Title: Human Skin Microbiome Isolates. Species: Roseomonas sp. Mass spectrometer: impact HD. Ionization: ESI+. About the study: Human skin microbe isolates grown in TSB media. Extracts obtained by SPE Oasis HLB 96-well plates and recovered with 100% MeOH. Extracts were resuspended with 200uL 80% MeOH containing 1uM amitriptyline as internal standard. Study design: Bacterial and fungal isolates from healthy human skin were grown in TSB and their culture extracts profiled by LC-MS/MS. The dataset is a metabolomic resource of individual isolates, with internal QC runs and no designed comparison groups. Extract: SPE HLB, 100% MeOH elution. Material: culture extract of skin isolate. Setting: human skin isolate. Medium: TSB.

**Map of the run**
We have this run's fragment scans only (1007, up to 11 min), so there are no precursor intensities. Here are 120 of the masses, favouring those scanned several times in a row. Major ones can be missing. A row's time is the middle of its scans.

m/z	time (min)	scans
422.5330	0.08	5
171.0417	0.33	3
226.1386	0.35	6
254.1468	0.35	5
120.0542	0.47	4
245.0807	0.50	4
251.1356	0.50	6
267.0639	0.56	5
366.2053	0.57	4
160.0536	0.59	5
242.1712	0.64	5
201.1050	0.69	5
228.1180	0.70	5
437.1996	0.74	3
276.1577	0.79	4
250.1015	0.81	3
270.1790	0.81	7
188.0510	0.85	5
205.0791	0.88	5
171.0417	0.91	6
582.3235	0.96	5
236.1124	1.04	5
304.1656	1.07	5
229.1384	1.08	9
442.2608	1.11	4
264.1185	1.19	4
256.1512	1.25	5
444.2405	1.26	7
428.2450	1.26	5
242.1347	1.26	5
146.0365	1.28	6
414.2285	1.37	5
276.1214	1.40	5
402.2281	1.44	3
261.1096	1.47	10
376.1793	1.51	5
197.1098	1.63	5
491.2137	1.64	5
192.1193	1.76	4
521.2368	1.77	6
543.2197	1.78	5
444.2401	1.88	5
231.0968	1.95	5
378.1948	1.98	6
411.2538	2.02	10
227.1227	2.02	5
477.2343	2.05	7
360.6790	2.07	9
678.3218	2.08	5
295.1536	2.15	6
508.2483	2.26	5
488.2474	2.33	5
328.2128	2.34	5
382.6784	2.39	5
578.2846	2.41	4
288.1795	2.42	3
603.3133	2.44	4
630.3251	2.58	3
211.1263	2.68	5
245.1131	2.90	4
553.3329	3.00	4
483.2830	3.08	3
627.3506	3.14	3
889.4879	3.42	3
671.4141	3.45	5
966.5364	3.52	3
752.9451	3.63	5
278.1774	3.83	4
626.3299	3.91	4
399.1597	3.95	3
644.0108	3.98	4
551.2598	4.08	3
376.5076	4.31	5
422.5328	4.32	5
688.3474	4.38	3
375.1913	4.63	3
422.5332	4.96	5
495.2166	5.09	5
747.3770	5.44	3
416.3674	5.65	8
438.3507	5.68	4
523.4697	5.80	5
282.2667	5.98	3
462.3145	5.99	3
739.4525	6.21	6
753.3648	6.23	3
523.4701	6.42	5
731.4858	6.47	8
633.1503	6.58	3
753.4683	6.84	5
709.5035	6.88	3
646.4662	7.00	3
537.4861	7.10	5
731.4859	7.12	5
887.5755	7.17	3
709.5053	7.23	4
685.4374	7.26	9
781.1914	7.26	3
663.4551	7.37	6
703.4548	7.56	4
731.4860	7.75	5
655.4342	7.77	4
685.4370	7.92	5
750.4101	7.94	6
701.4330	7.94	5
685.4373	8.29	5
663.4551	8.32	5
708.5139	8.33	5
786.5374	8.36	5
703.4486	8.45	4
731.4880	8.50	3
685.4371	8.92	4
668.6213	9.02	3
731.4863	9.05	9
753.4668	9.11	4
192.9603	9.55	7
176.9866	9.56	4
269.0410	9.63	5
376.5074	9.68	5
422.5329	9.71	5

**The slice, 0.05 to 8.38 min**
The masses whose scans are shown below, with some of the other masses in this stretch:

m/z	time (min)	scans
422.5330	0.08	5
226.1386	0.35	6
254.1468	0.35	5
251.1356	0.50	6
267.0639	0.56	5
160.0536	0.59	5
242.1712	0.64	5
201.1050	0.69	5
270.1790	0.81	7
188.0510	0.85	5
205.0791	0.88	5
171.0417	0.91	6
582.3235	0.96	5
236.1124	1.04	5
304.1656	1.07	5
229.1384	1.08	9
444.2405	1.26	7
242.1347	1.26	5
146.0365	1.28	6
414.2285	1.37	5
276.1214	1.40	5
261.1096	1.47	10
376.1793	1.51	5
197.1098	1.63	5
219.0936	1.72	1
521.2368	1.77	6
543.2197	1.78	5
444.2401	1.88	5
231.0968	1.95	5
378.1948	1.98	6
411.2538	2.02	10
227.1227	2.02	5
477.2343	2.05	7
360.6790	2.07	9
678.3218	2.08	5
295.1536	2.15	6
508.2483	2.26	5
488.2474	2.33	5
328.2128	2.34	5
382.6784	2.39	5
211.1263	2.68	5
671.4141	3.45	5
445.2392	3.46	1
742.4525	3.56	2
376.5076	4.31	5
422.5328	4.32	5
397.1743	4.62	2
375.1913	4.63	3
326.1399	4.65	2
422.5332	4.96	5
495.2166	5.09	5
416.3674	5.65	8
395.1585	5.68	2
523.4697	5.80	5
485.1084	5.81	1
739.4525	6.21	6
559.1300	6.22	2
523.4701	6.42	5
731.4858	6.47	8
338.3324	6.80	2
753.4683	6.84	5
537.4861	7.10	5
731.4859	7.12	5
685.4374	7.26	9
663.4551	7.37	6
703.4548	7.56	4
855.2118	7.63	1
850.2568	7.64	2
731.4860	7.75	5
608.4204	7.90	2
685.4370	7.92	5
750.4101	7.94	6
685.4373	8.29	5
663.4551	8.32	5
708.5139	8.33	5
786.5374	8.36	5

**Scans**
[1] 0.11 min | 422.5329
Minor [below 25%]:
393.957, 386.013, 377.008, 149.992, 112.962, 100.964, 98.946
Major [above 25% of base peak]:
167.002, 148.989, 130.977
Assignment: Reads as inorganic or metal-containing ion.

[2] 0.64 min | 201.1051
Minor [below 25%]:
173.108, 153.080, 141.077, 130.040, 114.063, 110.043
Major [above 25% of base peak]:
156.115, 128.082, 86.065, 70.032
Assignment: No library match. No confident formula.

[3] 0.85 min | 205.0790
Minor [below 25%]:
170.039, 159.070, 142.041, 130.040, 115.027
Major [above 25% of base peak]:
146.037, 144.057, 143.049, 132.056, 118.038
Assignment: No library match. No confident formula.

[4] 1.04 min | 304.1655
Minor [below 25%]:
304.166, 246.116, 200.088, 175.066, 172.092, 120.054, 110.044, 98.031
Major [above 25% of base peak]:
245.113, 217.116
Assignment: Reads as magnesium adduct ion (MgC14H29O3Cl+).

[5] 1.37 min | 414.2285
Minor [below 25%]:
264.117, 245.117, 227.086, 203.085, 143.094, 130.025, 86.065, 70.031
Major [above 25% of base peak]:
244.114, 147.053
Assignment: Reads as magnesium adduct ion (MgC18H36N3O4S+).

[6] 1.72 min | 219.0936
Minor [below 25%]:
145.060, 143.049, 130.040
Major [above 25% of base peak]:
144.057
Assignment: Reads as inorganic or metal-containing ion. A better scan would help confirm this.

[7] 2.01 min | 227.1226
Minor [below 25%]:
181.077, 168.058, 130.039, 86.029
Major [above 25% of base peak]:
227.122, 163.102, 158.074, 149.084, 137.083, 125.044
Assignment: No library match. No confident formula.

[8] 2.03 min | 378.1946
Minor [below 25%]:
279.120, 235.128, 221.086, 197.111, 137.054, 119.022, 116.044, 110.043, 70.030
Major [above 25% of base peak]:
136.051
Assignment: Reads as magnesium adduct ion (MgC11H31N4O7Na+).

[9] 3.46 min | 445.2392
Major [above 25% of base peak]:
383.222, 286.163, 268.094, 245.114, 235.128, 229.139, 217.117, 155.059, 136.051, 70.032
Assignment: Reads as magnesium adduct ion (MgC17H38N2O8Na+).

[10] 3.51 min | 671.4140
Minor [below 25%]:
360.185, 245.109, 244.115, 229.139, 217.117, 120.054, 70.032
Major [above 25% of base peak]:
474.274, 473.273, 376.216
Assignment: Best ion formula, uncertain: C35H55N6O7+. The call may need more than this one scan.
Peak assignments: 245.109 C5H17N4O7+; 376.216 C24H28N2O2+•; 473.273 C20H37N6O7+

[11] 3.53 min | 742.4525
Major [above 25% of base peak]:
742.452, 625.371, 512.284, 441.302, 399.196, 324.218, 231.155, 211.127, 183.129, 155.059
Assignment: Best ion formula, uncertain: C38H60N7O8+. The call may need more than this one scan.
Structure candidates for C38H59N7O8 [M+H]+, most likely first: CCC(C)C(NC(=O)C(NC(=O)C1CCCN1C(=O)C(Cc1ccccc1)NC(=O)C1CCCN1C(=O)CN)C(C)CC)C(=O)NC(C(=O)O)C(C)C (0.13); CCC(C)C(NC(=O)C1CCCN1C(=O)C(Cc1ccccc1)NC(=O)C1CCCN1C(=O)CN)C(=O)NC(CC(C)C)C(=O)NC(C(=O)O)C(C)C (0.07); none of these (0.80)
Peak assignments: 324.218 C19H26N5+; 399.196 C27H27O3+; 625.371 C33H49N6O6+; 742.452 C38H60N7O8+ precursor

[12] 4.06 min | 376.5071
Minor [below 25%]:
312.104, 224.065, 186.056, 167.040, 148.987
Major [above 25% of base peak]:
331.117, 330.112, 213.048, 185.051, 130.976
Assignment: Reads as inorganic or metal-containing ion. A better scan would help confirm this.

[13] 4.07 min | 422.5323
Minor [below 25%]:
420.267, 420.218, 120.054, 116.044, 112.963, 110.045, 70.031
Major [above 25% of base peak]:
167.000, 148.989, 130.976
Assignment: Reads as inorganic or metal-containing ion.

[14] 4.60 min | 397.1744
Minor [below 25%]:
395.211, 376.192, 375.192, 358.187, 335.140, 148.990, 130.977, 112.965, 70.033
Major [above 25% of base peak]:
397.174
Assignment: Best ion formula, uncertain: C20H26N2NaO5+. A better scan would help confirm this.

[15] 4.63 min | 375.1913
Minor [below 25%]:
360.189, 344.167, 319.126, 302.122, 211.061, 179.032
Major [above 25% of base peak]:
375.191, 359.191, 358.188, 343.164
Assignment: Best ion formula, uncertain: C20H27N2O5+. Another ion of the same compound would help confirm this.

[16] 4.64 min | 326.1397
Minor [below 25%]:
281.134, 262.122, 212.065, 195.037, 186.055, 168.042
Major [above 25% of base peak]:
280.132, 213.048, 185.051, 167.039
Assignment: Best ion formula, uncertain: C19H20NO4+. Some main peaks are unassigned, so the spectrum may be mixed.

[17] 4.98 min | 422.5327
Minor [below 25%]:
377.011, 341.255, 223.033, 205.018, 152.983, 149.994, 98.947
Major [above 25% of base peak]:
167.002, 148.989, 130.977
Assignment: Reads as inorganic or metal-containing ion.

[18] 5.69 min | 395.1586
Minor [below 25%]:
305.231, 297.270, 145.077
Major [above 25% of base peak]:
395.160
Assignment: Best ion formula, uncertain: C20H24N2NaO5+. A better scan would help confirm this.

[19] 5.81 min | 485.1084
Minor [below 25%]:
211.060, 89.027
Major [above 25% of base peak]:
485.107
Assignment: Reads as siloxane background ion. A better scan would help confirm this.

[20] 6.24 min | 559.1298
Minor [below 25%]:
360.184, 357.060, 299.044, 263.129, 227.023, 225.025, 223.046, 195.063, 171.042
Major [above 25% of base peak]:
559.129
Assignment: Best ion formula, uncertain: C26H25ClN6NaO3S+. A better scan would help confirm this.
Structure candidates for C26H25ClN6O3S [M+Na]+, most likely first: N#CCCN(C1CCCC1)S(=O)(=O)c1ccc(Nc2ncc3c(n2)-c2ccc(Cl)cc2NC(=O)C3)cc1 (0.08); [C-]#[N+]CCN(C1CCCC1)S(=O)(=O)c1ccc(Nc2ncc3c(n2)-c2ccc(Cl)cc2NC(=O)C3)cc1 (0.03); none of these (0.89)
Peak assignments: 225.025 C10H10ClN2S+; 360.184 C23H24N2O2+•; 559.129 C26H25ClN6NaO3S+ precursor

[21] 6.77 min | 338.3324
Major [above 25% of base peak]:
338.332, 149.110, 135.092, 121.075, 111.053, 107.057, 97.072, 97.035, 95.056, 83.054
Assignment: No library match. No confident formula. Low-mass fragments fit 135.092 C8H11N2+.

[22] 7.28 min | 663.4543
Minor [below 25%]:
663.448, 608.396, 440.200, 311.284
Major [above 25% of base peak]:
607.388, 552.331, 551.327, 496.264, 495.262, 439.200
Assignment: The ion is C42H64O4P+. A better scan would help confirm this.

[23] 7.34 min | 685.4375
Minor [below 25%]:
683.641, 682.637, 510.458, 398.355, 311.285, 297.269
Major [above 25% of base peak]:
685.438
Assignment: Best ion formula, uncertain: C37H67O7P2+. A better scan would help confirm this.

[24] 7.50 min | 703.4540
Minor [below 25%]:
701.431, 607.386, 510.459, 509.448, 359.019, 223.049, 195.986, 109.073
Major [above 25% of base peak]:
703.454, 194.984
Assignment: Best ion formula, uncertain: C35H69NaO10P+.

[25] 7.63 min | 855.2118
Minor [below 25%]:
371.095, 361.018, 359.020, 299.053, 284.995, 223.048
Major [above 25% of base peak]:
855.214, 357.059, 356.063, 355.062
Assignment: Best ion formula, uncertain: C42H40NaO18+. A better scan would help confirm this.
Peak assignments: 299.053 C14H12NaO6+; 357.059 C16H14NaO8+; 361.018 C16H9O10+; 371.095 C14H20NaO10+; 855.214 C42H40NaO18+ precursor

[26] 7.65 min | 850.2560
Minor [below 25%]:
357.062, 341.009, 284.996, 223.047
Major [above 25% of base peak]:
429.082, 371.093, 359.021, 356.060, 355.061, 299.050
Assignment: Best ion formula, uncertain: C42H44NO18+. Another ion of the same compound would help confirm this.
Peak assignments: 223.047 C10H9NO5+•; 284.996 C6H7NO12+•; 356.060 C14H14NO10+; 357.062 C18H13O8+; 371.093 C23H15O5+; 429.082 C21H17O10+

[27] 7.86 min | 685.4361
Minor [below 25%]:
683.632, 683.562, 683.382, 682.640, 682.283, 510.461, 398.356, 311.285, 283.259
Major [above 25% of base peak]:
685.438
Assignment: The ion is C42H63NaO4P+. Another ion of the same compound would help confirm this.

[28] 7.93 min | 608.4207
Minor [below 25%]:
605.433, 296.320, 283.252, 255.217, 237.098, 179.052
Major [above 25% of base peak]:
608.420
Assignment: Best ion formula, uncertain: C31H64NO6P2+. A better scan would help confirm this.

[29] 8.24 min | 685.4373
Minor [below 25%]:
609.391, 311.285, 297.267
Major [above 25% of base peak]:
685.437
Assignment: Tentatively Tris(2,4-di-tert-butylphenyl)phosphate, CC(C)(C)c1ccc(OP(=O)(Oc2ccc(C(C)(C)C)cc2C(C)(C)C)Oc2ccc(C(C)(C)C)cc2C(C)(C)C)c(C(C)(C)C)c1 (C42H63O4P, [M+Na]+). Another ion of the same compound would help confirm this.

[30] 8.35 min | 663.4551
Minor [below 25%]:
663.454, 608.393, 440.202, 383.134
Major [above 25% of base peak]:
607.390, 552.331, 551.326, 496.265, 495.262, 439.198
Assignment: Elutes with scan 29, and the two masses fit one molecule, C42H63O4P, as [M+Na]+ there and [M+H]+ here. So this ion is probably C42H64O4P+.

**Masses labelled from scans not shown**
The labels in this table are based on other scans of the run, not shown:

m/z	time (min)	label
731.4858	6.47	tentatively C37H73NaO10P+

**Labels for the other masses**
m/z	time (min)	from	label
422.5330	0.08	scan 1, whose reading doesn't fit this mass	no label
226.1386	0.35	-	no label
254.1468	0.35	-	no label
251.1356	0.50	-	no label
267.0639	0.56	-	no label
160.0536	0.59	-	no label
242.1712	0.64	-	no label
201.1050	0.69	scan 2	no label
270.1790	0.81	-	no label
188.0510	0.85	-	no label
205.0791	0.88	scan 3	no label
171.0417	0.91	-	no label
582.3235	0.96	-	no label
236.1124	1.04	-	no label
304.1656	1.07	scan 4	probably a magnesium adduct ion
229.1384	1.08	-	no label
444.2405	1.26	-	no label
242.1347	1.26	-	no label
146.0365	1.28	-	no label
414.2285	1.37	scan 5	probably a magnesium adduct ion
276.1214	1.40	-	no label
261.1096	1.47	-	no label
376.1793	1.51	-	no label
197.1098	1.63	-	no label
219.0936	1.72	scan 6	probably an inorganic or metal-containing ion
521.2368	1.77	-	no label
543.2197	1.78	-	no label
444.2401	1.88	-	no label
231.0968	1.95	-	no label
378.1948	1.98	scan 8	probably a magnesium adduct ion
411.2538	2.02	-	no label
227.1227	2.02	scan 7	no label
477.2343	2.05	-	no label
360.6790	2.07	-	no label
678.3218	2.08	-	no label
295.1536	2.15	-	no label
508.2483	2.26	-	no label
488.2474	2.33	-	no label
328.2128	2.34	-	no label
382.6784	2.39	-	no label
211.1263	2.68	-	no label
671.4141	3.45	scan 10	tentatively C35H55N6O7+
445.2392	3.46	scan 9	probably a magnesium adduct ion
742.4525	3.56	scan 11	tentatively C38H60N7O8+
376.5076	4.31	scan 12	probably an inorganic or metal-containing ion
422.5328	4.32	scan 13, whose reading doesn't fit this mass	no label
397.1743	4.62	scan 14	tentatively C20H26N2NaO5+
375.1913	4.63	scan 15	tentatively C20H27N2O5+
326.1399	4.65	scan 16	tentatively C19H20NO4+ (the spectrum may be mixed)
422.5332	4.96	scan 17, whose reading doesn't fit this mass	no label
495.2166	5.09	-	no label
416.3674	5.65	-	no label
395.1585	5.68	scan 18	tentatively C20H24N2NaO5+
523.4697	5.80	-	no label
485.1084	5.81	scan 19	probably a siloxane background ion
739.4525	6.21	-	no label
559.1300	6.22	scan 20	tentatively C26H25ClN6NaO3S+
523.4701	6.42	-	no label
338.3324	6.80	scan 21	no label
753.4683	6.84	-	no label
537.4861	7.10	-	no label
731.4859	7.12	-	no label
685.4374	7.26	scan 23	tentatively C37H67O7P2+
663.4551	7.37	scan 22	probably C42H64O4P+
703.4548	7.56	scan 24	tentatively C35H69NaO10P+
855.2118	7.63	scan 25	tentatively C42H40NaO18+
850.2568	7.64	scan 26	tentatively C42H44NO18+
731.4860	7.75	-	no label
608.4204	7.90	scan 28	tentatively C31H64NO6P2+
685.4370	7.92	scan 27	probably C42H63NaO4P+
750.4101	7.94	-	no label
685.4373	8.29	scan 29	tentatively Tris(2,4-di-tert-butylphenyl)phosphate, C42H63O4P [M+Na]+, usually a lab contaminant
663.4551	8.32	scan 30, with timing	probably [M+H]+ of the molecule that gives 685.4373 (tentatively Tris(2,4-di-tert-butylphenyl)phosphate), usually a lab contaminant
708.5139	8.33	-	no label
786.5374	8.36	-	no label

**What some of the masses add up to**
- At 8.29 min, 2 masses probably come from one molecule, tentatively Tris(2,4-di-tert-butylphenyl)phosphate (C42H63O4P), usually a lab contaminant: 685.4373 [M+Na]+ and 663.4551 [M+H]+.